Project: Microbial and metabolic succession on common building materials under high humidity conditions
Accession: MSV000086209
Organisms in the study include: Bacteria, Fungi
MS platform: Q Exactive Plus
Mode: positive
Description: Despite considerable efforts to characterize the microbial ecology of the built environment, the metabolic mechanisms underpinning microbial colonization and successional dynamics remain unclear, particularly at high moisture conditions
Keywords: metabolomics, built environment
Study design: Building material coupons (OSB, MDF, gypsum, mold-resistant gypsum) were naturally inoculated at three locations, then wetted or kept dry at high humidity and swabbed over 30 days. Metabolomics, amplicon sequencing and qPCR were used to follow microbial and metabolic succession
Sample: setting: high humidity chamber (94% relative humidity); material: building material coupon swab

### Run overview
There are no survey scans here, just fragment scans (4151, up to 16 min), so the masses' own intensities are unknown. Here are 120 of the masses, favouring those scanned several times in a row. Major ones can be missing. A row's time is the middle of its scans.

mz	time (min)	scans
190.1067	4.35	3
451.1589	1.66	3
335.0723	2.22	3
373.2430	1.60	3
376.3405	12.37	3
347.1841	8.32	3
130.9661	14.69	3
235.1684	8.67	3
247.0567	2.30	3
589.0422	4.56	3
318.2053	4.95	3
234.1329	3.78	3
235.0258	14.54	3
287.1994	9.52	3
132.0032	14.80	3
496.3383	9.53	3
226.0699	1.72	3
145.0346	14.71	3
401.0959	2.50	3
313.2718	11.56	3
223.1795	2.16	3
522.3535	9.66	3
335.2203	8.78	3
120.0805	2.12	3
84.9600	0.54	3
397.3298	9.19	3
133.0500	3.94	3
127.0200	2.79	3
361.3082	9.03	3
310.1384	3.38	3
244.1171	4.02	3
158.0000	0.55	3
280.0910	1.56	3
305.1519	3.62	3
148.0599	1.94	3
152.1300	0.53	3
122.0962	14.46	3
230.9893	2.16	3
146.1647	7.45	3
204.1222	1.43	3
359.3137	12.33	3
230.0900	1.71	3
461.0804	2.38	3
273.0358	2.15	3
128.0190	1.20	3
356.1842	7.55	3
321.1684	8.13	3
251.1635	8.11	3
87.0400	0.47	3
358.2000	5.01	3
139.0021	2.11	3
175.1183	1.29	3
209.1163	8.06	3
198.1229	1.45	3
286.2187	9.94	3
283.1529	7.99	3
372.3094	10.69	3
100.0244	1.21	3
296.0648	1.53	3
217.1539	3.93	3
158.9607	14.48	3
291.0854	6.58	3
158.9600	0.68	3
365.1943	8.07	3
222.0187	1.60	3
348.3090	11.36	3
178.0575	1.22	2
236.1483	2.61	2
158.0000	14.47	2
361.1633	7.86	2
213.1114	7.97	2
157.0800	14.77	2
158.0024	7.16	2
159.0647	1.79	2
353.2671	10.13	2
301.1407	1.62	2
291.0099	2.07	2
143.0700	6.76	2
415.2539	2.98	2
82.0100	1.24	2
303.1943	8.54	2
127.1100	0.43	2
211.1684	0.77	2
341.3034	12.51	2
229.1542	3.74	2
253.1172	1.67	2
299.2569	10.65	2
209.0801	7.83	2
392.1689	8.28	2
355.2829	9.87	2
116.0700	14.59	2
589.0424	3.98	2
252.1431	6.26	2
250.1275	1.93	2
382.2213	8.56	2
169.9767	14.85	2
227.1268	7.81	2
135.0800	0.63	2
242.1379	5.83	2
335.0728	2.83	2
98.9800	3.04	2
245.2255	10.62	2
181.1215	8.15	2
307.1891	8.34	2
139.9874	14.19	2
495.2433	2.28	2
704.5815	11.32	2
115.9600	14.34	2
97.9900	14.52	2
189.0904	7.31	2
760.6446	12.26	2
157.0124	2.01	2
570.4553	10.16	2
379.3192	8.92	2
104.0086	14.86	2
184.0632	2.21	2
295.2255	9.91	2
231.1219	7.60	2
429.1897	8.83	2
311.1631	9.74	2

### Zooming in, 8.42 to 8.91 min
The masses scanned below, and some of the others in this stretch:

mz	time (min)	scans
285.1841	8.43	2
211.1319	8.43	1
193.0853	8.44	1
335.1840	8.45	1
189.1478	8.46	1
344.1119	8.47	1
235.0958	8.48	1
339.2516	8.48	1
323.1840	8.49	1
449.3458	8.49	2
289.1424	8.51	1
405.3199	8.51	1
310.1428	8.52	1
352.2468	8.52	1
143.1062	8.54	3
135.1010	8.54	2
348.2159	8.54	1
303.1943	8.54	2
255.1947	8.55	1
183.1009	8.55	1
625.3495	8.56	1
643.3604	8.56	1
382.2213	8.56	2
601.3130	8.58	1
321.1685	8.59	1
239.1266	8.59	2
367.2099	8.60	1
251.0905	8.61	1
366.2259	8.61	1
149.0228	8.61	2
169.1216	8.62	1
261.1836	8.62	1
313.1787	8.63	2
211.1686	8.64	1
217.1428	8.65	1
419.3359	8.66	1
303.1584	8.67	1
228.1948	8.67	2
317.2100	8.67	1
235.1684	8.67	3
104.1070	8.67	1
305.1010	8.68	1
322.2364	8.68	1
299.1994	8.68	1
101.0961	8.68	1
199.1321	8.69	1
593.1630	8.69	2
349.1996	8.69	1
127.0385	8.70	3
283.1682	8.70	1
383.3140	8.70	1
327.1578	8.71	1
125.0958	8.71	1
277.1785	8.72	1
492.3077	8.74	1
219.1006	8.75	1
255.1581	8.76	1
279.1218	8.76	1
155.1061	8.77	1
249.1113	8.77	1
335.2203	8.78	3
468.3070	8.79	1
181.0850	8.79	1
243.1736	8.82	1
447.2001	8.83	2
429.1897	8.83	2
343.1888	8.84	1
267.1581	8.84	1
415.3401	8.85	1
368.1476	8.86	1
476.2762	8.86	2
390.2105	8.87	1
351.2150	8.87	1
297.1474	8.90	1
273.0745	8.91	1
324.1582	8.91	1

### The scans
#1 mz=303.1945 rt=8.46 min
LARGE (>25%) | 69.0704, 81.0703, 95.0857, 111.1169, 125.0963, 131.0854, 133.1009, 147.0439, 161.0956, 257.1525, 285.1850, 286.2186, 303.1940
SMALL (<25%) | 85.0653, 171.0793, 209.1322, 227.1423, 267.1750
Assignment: Ion formula C19H27O3+; adduct and structure open. (p = 1.00).
Peak formulas, by exact mass:
303.1940: C19H27O3+ precursor
285.1850: C19H25O2+
267.1750: C19H23O+
257.1525: C17H21O2+
227.1423: C16H19O+
209.1322: C16H17+
161.0956: C11H13O+
147.0439: C9H7O2+
133.1009: C10H13+
131.0854: C10H11+
125.0963: C8H13O+
111.1169: C8H15+
95.0857: C7H11+
85.0653: C5H9O+
81.0703: C6H9+
69.0704: C5H9+

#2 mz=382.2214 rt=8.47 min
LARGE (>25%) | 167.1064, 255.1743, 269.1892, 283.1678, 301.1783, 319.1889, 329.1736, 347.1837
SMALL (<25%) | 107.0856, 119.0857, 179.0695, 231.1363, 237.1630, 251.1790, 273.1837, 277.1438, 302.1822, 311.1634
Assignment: C20H32NO6+; most likely C20H28O6 as [M+NH4]+. No structure assigned. (p = 0.96).
Candidates for C20H28O6 [M+NH4]+, with the chance of each:
C=C1CC2(C=O)CC1(O)CCC2C1(C)CCCC(C)(C(=O)O)C1C(=O)O: 9%
C=C1CCC2C(C)(C(=O)O)CCCC2(C)C1CCC(=CC(=O)O)C(=O)O: 4%
none of these: 87%
Peak formulas, by exact mass:
347.1837: C20H27O5+
329.1736: C20H25O4+
319.1889: C19H27O4+
311.1634: C20H23O3+
301.1783: C19H25O3+
283.1678: C19H23O2+
277.1438: C16H21O4+
273.1837: C18H25O2+
269.1892: C19H25O+
255.1743: C18H23O+
251.1790: C19H23+
237.1630: C18H21+
179.0695: C10H11O3+
167.1064: C10H15O2+
119.0857: C9H11+
107.0856: C8H11+

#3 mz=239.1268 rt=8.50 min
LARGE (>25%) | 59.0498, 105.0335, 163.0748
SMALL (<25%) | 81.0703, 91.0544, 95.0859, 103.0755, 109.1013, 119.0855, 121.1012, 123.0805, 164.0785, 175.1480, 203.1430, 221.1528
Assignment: C13H19O4+; most likely C13H18O4 as [M+H]+. No structure assigned. (p = 0.95). Likely class: Benzene and substituted derivatives.
Candidates for C13H18O4 [M+H]+, with the chance of each:
1-(2-hydroxypropoxy)propan-2-yl benzoate, CC(O)COCC(C)OC(=O)c1ccccc1: 10%
none of these: 90%
Peak formulas, by exact mass:
163.0748: C10H11O2+
123.0805: C8H11O+
121.1012: C9H13+
119.0855: C9H11+
109.1013: C8H13+
105.0335: C7H5O+
103.0755: C5H11O2+
95.0859: C7H11+
81.0703: C6H9+
59.0498: C3H7O+

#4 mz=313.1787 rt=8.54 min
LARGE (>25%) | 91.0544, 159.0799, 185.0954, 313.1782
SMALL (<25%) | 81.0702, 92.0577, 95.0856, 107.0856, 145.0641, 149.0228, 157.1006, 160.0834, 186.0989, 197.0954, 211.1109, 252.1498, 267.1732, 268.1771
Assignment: Ion formula C20H25O3+; adduct and structure open. (p = 1.00).
Peak formulas, by exact mass:
313.1782: C20H25O3+ precursor
267.1732: C19H23O+
211.1109: C15H15O+
197.0954: C14H13O+
185.0954: C13H13O+
159.0799: C11H11O+
157.1006: C12H13+
149.0228: C8H5O3+
145.0641: C10H9O+
91.0544: C7H7+

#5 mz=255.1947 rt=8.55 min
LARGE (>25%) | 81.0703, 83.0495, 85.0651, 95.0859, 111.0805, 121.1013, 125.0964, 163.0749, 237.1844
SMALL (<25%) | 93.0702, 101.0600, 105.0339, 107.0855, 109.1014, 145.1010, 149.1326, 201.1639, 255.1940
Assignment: Ion formula C15H27O3+; adduct and structure open. (p = 1.00).
Peak formulas, by exact mass:
255.1940: C15H27O3+ precursor
237.1844: C15H25O2+
201.1639: C15H21+
149.1326: C11H17+
125.0964: C8H13O+
121.1013: C9H13+
111.0805: C7H11O+
109.1014: C8H13+
107.0855: C8H11+
105.0339: C7H5O+
101.0600: C5H9O2+
95.0859: C7H11+
93.0702: C7H9+
85.0651: C5H9O+
83.0495: C5H7O+
81.0703: C6H9+

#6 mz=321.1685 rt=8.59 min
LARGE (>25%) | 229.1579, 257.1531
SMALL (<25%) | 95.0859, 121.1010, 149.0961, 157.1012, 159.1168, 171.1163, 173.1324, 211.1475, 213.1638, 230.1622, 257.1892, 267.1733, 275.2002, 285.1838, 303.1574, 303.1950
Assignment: C18H25O5+; most likely C18H24O5 as [M+H]+. No structure assigned. (p = 0.95).
Peak formulas, by exact mass:
257.1531: C17H21O2+
229.1579: C16H21O+
213.1638: C16H21+
211.1475: C16H19+
173.1324: C13H17+
171.1163: C13H15+
159.1168: C12H15+
157.1012: C12H13+
149.0961: C10H13O+
121.1010: C9H13+
95.0859: C7H11+

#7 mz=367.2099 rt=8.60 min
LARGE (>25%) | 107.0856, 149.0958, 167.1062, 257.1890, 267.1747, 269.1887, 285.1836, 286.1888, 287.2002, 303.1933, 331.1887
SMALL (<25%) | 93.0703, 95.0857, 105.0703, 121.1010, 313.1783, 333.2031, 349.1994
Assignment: Ion formula C20H31O6+; adduct and structure open. (p = 1.00).
Peak formulas, by exact mass:
349.1994: C20H29O5+
331.1887: C20H27O4+
313.1783: C20H25O3+
287.2002: C19H27O2+
285.1836: C19H25O2+
269.1887: C19H25O+
267.1747: C19H23O+
257.1890: C18H25O+
167.1062: C10H15O2+
149.0958: C10H13O+
121.1010: C9H13+
107.0856: C8H11+
105.0703: C8H9+
95.0857: C7H11+
93.0703: C7H9+

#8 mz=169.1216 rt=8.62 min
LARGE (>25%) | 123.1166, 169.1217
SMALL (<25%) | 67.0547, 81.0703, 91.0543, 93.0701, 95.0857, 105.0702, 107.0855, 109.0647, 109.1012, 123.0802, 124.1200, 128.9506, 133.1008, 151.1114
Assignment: C10H17O2+; most likely C10H16O2 as [M+H]+. No structure assigned. (p = 0.76).
Candidates for C10H16O2 [M+H]+, with the chance of each:
Chrysanthemic acid, CC(C)=CC1C(C(=O)O)C1(C)C: 5%
CC1COC(=O)C2C(C)CCC12: 5%
none of these: 90%
Peak formulas, by exact mass:
169.1217: C10H17O2+ precursor
151.1114: C10H15O+
133.1008: C10H13+
123.1166: C9H15+
109.1012: C8H13+
109.0647: C7H9O+
107.0855: C8H11+
105.0702: C8H9+
95.0857: C7H11+
93.0701: C7H9+
91.0543: C7H7+
81.0703: C6H9+
67.0547: C5H7+

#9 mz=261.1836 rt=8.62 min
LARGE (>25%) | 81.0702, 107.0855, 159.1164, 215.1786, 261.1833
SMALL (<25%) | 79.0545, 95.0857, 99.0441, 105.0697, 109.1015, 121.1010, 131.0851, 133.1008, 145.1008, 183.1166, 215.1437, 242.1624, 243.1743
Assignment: Ion formula C17H25O2+; adduct and structure open. (p = 1.00).
Peak formulas, by exact mass:
261.1833: C17H25O2+ precursor
243.1743: C17H23O+
215.1786: C16H23+
215.1437: C15H19O+
183.1166: C14H15+
159.1164: C12H15+
145.1008: C11H13+
133.1008: C10H13+
131.0851: C10H11+
121.1010: C9H13+
109.1015: C8H13+
107.0855: C8H11+
105.0697: C8H9+
99.0441: C5H7O2+
95.0857: C7H11+
81.0702: C6H9+
79.0545: C6H7+

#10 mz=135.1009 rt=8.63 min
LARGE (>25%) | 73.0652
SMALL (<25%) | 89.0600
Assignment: Ion formula C6H15O3+; adduct and structure open. (p = 1.00). Likely class: Organooxygen compounds.
Peak formulas, by exact mass:
89.0600: C4H9O2+
73.0652: C4H9O+

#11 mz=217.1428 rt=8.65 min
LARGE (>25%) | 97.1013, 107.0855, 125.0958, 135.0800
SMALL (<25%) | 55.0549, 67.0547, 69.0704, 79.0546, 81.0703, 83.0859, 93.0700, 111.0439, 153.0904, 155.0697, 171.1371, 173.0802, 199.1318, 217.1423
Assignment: Ion formula C11H21O4+; adduct and structure open. (p = 1.00).
Peak formulas, by exact mass:
217.1423: C11H21O4+ precursor
199.1318: C11H19O3+
173.0802: C8H13O4+
171.1371: C10H19O2+
155.0697: C8H11O3+
153.0904: C9H13O2+
135.0800: C9H11O+
125.0958: C8H13O+
111.0439: C6H7O2+
107.0855: C8H11+
97.1013: C7H13+
93.0700: C7H9+
83.0859: C6H11+
81.0703: C6H9+
79.0546: C6H7+
69.0704: C5H9+
67.0547: C5H7+
55.0549: C4H7+

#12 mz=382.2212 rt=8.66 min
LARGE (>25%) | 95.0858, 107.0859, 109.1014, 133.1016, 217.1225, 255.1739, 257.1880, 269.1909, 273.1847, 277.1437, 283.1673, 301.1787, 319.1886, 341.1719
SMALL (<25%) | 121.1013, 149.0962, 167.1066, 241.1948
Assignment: C20H32NO6+; most likely C20H28O6 as [M+NH4]+. No structure assigned. (p = 0.96).
Candidates for C20H28O6 [M+NH4]+, with the chance of each:
C=C1CC2(C=O)CC1(O)CCC2C1(C)CCCC(C)(C(=O)O)C1C(=O)O: 9%
C=C1CCC2C(C)(C(=O)O)CCCC2(C)C1CCC(=CC(=O)O)C(=O)O: 4%
none of these: 87%
Peak formulas, by exact mass:
301.1787: C19H25O3+
277.1437: C16H21O4+
273.1847: C18H25O2+
269.1909: C19H25O+
255.1739: C18H23O+
241.1948: C18H25+
217.1225: C14H17O2+
167.1066: C10H15O2+
149.0962: C10H13O+
133.1016: C10H13+
121.1013: C9H13+
109.1014: C8H13+
107.0859: C8H11+
95.0858: C7H11+

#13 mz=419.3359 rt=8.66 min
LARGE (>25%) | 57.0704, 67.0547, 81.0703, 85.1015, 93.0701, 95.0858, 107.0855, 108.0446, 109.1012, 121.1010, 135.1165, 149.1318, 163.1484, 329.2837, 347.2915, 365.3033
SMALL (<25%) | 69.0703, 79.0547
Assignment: Fragments with one fitting formula: 163.1484 C12H19+, 149.1318 C11H17+, 135.1165 C10H15+, 121.1010 C9H13+, 109.1012 C8H13+, 108.0446 C6H6NO+, 107.0855 C8H11+, 95.0858 C7H11+, 93.0701 C7H9+, 85.1015 C6H13+, 81.0703 C6H9+, 79.0547 C6H7+, 69.0703 C5H9+, 67.0547 C5H7+, 57.0704 C4H9+. Formula candidates: C24H43N4O2+, score 0.27.

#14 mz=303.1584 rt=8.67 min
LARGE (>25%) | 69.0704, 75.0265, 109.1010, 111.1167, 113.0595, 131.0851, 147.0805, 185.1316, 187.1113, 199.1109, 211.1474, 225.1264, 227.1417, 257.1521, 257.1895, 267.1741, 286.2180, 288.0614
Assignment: Comes out with scan 6, and together they fit one molecule, C18H24O5, as [M+H]+ there and [M+H-H2O]+ here. That would make the ion C18H23O4+.
Peak formulas, by exact mass:
225.1264: C16H17O+
211.1474: C16H19+
199.1109: C14H15O+
187.1113: C13H15O+
185.1316: C14H17+
147.0805: C10H11O+
131.0851: C10H11+
113.0595: C6H9O2+
111.1167: C8H15+
109.1010: C8H13+
69.0704: C5H9+

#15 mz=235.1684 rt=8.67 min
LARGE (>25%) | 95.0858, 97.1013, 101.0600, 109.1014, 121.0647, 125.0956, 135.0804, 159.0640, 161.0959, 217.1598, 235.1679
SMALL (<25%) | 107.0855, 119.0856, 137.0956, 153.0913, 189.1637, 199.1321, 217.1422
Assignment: C15H23O2+; most likely C15H22O2 as [M+H]+. No structure assigned. (p = 0.77).
Peak formulas, by exact mass:
235.1679: C15H23O2+ precursor
189.1637: C14H21+
161.0959: C11H13O+
153.0913: C9H13O2+
137.0956: C9H13O+
135.0804: C9H11O+
125.0956: C8H13O+
121.0647: C8H9O+
119.0856: C9H11+
109.1014: C8H13+
107.0855: C8H11+
101.0600: C5H9O2+
97.1013: C7H13+
95.0858: C7H11+

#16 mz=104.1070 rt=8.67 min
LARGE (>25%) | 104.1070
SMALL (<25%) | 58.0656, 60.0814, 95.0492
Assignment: [M]+ of C5H14NO; a weak lead is Choline, C[N+](C)(C)CCO or something close to it. (p = 0.59). Likely class: Organonitrogen compounds.
Candidates for C5H14NO [M]+, with the chance of each:
Choline, C[N+](C)(C)CCO: 44%
none of these: 56%
Peak formulas, by exact mass:
104.1070: C5H14NO+ precursor
60.0814: C3H10N+
58.0656: C3H8N+

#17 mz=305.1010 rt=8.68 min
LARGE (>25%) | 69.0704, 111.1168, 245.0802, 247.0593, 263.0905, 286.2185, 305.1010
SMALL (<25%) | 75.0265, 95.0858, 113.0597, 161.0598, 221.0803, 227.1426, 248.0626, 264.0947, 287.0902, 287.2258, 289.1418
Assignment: Tentatively COc1cc(OC)c2c(O)c3c(cc2c1)OC(C)(O)CC3=O (C16H16O6, [M+H]+). (p = 0.51).
Candidates for C16H16O6 [M+H]+, with the chance of each:
COc1cc(OC)c2c(O)c3c(cc2c1)OC(C)(O)CC3=O: 51%
none of these: 49%
Peak formulas, by exact mass:
305.1010: C16H17O6+ precursor
287.0902: C16H15O5+
263.0905: C14H15O5+
247.0593: C13H11O5+
245.0802: C14H13O4+
221.0803: C12H13O4+
161.0598: C10H9O2+
113.0597: C6H9O2+
95.0858: C7H11+
69.0704: C5H9+

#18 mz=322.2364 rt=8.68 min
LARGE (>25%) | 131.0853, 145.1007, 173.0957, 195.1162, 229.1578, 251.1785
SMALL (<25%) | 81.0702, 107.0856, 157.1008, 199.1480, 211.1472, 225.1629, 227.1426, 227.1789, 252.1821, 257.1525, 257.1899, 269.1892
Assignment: C19H32NO3+; most likely C19H28O3 as [M+NH4]+. No structure assigned. (p = 0.79).
Candidates for C19H28O3 [M+NH4]+, with the chance of each:
7a hydroxy dhea, CC12CCC3C(C(O)C=C4CC(O)CCC43C)C1CCC2=O: 35%
CC12CCC3C(CC=C4C(O)CCCC43CO)C1CCC2=O: 6%
CC12CCC3C(CC(O)C4=CCCCC43CO)C1CCC2=O: 5%
CC12CC(O)C3C(CC=C4CC(O)CCC43C)C1CCC2=O: 4%
none of these: 50%
Peak formulas, by exact mass:
269.1892: C19H25O+
257.1899: C18H25O+
251.1785: C19H23+
229.1578: C16H21O+
227.1789: C17H23+
227.1426: C16H19O+
225.1629: C17H21+
211.1472: C16H19+
173.0957: C12H13O+
157.1008: C12H13+
145.1007: C11H13+
131.0853: C10H11+
107.0856: C8H11+
81.0702: C6H9+

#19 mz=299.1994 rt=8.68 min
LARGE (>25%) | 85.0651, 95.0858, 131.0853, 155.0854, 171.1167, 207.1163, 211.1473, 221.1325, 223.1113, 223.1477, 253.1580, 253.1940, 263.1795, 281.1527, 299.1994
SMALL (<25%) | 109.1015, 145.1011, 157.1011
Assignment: Ion formula C20H27O2+; adduct and structure open. (p = 1.00).
Peak formulas, by exact mass:
299.1994: C20H27O2+ precursor
263.1795: C20H23+
253.1940: C19H25+
253.1580: C18H21O+
223.1477: C17H19+
221.1325: C17H17+
211.1473: C16H19+
171.1167: C13H15+
157.1011: C12H13+
155.0854: C12H11+
145.1011: C11H13+
131.0853: C10H11+
109.1015: C8H13+
95.0858: C7H11+
85.0651: C5H9O+

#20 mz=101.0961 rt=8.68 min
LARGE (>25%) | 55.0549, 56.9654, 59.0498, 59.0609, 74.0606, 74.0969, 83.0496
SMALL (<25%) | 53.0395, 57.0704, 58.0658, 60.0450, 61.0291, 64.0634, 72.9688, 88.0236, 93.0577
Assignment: C6H13O+; most likely C6H12O as [M+H]+. No structure assigned.

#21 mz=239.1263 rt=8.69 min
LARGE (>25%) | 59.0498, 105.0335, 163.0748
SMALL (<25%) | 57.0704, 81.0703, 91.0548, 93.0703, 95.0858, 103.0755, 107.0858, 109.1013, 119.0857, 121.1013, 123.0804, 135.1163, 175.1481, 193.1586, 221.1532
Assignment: C13H19O4+; most likely C13H18O4 as [M+H]+. No structure assigned. (p = 0.93).
Candidates for C13H18O4 [M+H]+, with the chance of each:
2-[2-(2-methoxyethoxy)ethoxy]-1-phenylethanone, COCCOCCOCC(=O)c1ccccc1: 14%
1-(2-hydroxypropoxy)propan-2-yl benzoate, CC(O)COCC(C)OC(=O)c1ccccc1: 9%
none of these: 77%
Peak formulas, by exact mass:
163.0748: C10H11O2+
135.1163: C10H15+
123.0804: C8H11O+
121.1013: C9H13+
119.0857: C9H11+
109.1013: C8H13+
107.0858: C8H11+
105.0335: C7H5O+
103.0755: C5H11O2+
95.0858: C7H11+
93.0703: C7H9+
91.0548: C7H7+
81.0703: C6H9+
59.0498: C3H7O+
57.0704: C4H9+

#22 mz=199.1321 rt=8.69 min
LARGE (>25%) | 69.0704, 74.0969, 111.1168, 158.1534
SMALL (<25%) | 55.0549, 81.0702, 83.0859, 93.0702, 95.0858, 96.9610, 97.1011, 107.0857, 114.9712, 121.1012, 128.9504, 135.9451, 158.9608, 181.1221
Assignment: Ion formula C11H19O3+; adduct and structure open. (p = 0.99).
Peak formulas, by exact mass:
181.1221: C11H17O2+
121.1012: C9H13+
111.1168: C8H15+
107.0857: C8H11+
97.1011: C7H13+
95.0858: C7H11+
93.0702: C7H9+
83.0859: C6H11+
81.0702: C6H9+
69.0704: C5H9+
55.0549: C4H7+

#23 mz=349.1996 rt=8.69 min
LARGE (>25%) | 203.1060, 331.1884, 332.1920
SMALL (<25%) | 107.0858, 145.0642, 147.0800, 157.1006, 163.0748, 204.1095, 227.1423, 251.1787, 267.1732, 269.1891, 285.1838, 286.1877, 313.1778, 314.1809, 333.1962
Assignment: Tentative composition C20H29O5+.

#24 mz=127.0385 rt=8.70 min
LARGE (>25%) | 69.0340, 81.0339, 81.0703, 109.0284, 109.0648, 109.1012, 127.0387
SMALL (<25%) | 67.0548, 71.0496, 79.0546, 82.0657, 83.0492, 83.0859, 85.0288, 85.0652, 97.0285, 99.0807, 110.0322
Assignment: Ion formula C6H7O3+; adduct and structure open. (p = 1.00).
Peak formulas, by exact mass:
127.0387: C6H7O3+ precursor
109.0284: C6H5O2+
97.0285: C5H5O2+
85.0288: C4H5O2+
83.0492: C5H7O+
81.0339: C5H5O+
71.0496: C4H7O+
69.0340: C4H5O+

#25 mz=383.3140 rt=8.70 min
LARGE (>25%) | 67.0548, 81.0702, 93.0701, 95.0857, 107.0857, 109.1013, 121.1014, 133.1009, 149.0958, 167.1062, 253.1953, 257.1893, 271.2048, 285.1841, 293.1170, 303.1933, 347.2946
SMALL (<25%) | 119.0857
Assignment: Ion formula C23H43O4+; adduct and structure open. (p = 0.92).
Peak formulas, by exact mass:
347.2946: C23H39O2+
167.1062: C10H15O2+
149.0958: C10H13O+
133.1009: C10H13+
121.1014: C9H13+
119.0857: C9H11+
109.1013: C8H13+
107.0857: C8H11+
95.0857: C7H11+
93.0701: C7H9+
81.0702: C6H9+
67.0548: C5H7+

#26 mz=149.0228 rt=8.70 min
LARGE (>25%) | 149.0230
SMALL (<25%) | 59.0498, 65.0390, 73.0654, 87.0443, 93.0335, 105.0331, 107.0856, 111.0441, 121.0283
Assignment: Ion formula C8H5O3+; adduct and structure open.

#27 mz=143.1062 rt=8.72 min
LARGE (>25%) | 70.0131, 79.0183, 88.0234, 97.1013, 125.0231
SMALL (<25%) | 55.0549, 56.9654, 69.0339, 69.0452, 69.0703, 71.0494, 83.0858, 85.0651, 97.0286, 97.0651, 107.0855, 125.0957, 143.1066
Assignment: C8H15O2+; most likely C8H14O2 as [M+H]+. No structure assigned. Much of the strong signal is not assigned to this ion.

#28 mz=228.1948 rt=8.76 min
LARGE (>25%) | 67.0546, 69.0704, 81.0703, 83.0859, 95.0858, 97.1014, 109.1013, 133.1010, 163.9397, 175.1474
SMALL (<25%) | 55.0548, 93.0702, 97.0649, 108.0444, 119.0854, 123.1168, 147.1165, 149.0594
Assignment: Ion formula C13H26NO2+; adduct and structure open. (p = 1.00). Likely class: Fatty Acyls.
Peak formulas, by exact mass:
175.1474: C13H19+
147.1165: C11H15+
133.1010: C10H13+
123.1168: C9H15+
119.0854: C9H11+
109.1013: C8H13+
97.1014: C7H13+
97.0649: C6H9O+
95.0858: C7H11+
93.0702: C7H9+
83.0859: C6H11+
81.0703: C6H9+
69.0704: C5H9+
67.0546: C5H7+
55.0548: C4H7+

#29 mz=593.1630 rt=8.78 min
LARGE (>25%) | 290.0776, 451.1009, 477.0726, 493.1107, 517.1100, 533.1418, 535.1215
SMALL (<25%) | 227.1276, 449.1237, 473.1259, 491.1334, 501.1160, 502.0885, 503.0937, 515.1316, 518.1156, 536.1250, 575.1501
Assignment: C31H29O12+; most likely C31H28O12 as [M+H]+. No structure assigned. (p = 0.99). Likely class: Naphthopyrans.
Candidates for C31H28O12 [M+H]+, with the chance of each:
aurasperone C, COc1cc(OC)c2c(O)c3c(c(-c4c(O)cc5cc6c(c(O)c5c4OC)C(=O)CC(C)(O)O6)c2c1)OC(C)(O)CC3=O: 43%
none of these: 57%
Peak formulas, by exact mass:
535.1215: C28H23O11+
533.1418: C29H25O10+
515.1316: C29H23O9+
502.0885: C27H18O10+•
501.1160: C28H21O9+
493.1107: C26H21O10+
491.1334: C27H23O9+
451.1009: C24H19O9+
449.1237: C25H21O8+
290.0776: C15H14O6+•
227.1276: C12H19O4+

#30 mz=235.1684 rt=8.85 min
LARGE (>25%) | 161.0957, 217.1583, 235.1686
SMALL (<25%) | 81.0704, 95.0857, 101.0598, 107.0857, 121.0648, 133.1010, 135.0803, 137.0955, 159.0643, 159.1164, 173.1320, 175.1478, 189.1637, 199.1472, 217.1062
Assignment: C15H23O2+; most likely C15H22O2 as [M+H]+. No structure assigned. (p = 0.85).
Candidates for C15H22O2 [M+H]+, with the chance of each:
Valerenic acid, CC(=CC1CCC(C)C2CCC(C)=C12)C(=O)O: 46%
beta-Rotunol, C=C(C)C1CCC2(C)CC(=O)C=C(C)C2(O)C1: 4%
C=C(C)C1CCC(C)(O)C2CC(=O)C(C)=C2C1: 3%
none of these: 47%
Peak formulas, by exact mass:
235.1686: C15H23O2+ precursor
217.1583: C15H21O+
199.1472: C15H19+
189.1637: C14H21+
175.1478: C13H19+
173.1320: C13H17+
161.0957: C11H13O+
159.1164: C12H15+
137.0955: C9H13O+
135.0803: C9H11O+
133.1010: C10H13+
121.0648: C8H9O+
107.0857: C8H11+
101.0598: C5H9O2+
95.0857: C7H11+
81.0704: C6H9+

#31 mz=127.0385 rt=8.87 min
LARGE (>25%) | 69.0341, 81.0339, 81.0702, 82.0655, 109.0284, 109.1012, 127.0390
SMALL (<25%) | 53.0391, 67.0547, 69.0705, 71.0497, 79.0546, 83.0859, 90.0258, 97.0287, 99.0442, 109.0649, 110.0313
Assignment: Ion formula C6H7O3+; adduct and structure open. (p = 1.00).
Peak formulas, by exact mass:
127.0390: C6H7O3+ precursor
109.0284: C6H5O2+
99.0442: C5H7O2+
97.0287: C5H5O2+
81.0339: C5H5O+
71.0497: C4H7O+
69.0341: C4H5O+
53.0391: C4H5+

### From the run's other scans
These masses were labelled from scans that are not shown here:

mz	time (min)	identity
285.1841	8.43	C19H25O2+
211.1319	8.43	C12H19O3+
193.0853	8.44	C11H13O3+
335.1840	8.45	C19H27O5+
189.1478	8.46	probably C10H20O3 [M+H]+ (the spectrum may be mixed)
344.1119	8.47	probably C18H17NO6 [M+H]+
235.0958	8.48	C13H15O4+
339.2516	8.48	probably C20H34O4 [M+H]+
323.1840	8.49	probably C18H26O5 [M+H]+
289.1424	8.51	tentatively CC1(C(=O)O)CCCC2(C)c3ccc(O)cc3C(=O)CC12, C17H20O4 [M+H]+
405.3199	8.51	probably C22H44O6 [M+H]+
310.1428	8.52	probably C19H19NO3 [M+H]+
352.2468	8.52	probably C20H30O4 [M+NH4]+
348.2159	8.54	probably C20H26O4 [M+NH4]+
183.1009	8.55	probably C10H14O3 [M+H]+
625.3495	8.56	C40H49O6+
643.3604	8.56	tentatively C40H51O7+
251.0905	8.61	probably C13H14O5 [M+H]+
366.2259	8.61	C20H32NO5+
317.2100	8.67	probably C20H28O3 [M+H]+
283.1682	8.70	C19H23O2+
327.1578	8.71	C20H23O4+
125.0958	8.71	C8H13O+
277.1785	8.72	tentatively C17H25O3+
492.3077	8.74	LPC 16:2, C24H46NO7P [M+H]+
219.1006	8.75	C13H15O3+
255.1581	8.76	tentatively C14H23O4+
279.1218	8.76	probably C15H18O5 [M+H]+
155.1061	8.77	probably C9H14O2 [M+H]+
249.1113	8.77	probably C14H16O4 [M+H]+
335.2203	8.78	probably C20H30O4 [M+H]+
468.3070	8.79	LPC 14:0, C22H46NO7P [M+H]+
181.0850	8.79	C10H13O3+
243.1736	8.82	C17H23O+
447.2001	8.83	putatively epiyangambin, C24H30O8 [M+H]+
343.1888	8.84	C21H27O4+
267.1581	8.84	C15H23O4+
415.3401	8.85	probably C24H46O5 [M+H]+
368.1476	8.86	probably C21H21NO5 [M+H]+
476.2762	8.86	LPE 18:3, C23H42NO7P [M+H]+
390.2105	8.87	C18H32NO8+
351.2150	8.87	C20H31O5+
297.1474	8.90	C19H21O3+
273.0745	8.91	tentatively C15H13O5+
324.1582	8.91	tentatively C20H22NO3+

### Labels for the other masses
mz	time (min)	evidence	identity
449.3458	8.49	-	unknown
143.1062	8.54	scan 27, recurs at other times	probably C8H14O2 [M+H]+ (the spectrum may be mixed) (perhaps background, or a peak's tail)
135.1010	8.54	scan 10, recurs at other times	C6H15O3+ (perhaps background, or a peak's tail)
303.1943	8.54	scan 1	C19H27O3+
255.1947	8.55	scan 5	C15H27O3+
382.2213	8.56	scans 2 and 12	probably C20H28O6 [M+NH4]+
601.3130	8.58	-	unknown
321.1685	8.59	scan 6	probably C18H24O5 [M+H]+
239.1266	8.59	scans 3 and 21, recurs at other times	probably C13H18O4 [M+H]+ (perhaps background, or a peak's tail)
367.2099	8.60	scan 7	C20H31O6+
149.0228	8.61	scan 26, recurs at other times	probably C8H5O3+ (perhaps background, or a peak's tail)
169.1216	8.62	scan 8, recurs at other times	probably C10H16O2 [M+H]+ (perhaps background, or a peak's tail)
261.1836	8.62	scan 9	C17H25O2+
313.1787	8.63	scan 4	C20H25O3+
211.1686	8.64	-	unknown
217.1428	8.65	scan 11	C11H21O4+
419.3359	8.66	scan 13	unknown
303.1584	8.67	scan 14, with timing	probably [M+H-H2O]+ of the molecule that gives 321.1685 (C18H24O5)
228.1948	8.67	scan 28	C13H26NO2+
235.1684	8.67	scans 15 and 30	probably C15H22O2 [M+H]+
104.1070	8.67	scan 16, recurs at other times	tentatively Choline or an isomer, C5H14NO [M]+ (perhaps background, or a peak's tail)
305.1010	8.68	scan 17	tentatively COc1cc(OC)c2c(O)c3c(cc2c1)OC(C)(O)CC3=O, C16H16O6 [M+H]+
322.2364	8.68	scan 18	probably C19H28O3 [M+NH4]+
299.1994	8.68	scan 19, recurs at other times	C20H27O2+ (perhaps background, or a peak's tail)
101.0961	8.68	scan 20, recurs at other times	probably C6H12O [M+H]+ (perhaps background, or a peak's tail)
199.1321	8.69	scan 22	C11H19O3+
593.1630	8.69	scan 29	probably C31H28O12 [M+H]+
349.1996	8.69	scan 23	tentatively C20H29O5+
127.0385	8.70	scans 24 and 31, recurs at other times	C6H7O3+ (perhaps background, or a peak's tail)
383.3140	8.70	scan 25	C23H43O4+
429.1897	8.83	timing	probably [M+H-H2O]+ of the molecule that gives 447.2001 (putatively epiyangambin)

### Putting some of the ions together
- At 8.59 min, 2 masses probably come from one molecule, C18H24O5: 321.1685 [M+H]+ and 303.1584 [M+H-H2O]+.
- At 8.83 min, 2 masses probably come from one molecule, putatively epiyangambin (C24H30O8): 447.2001 [M+H]+ and 429.1897 [M+H-H2O]+.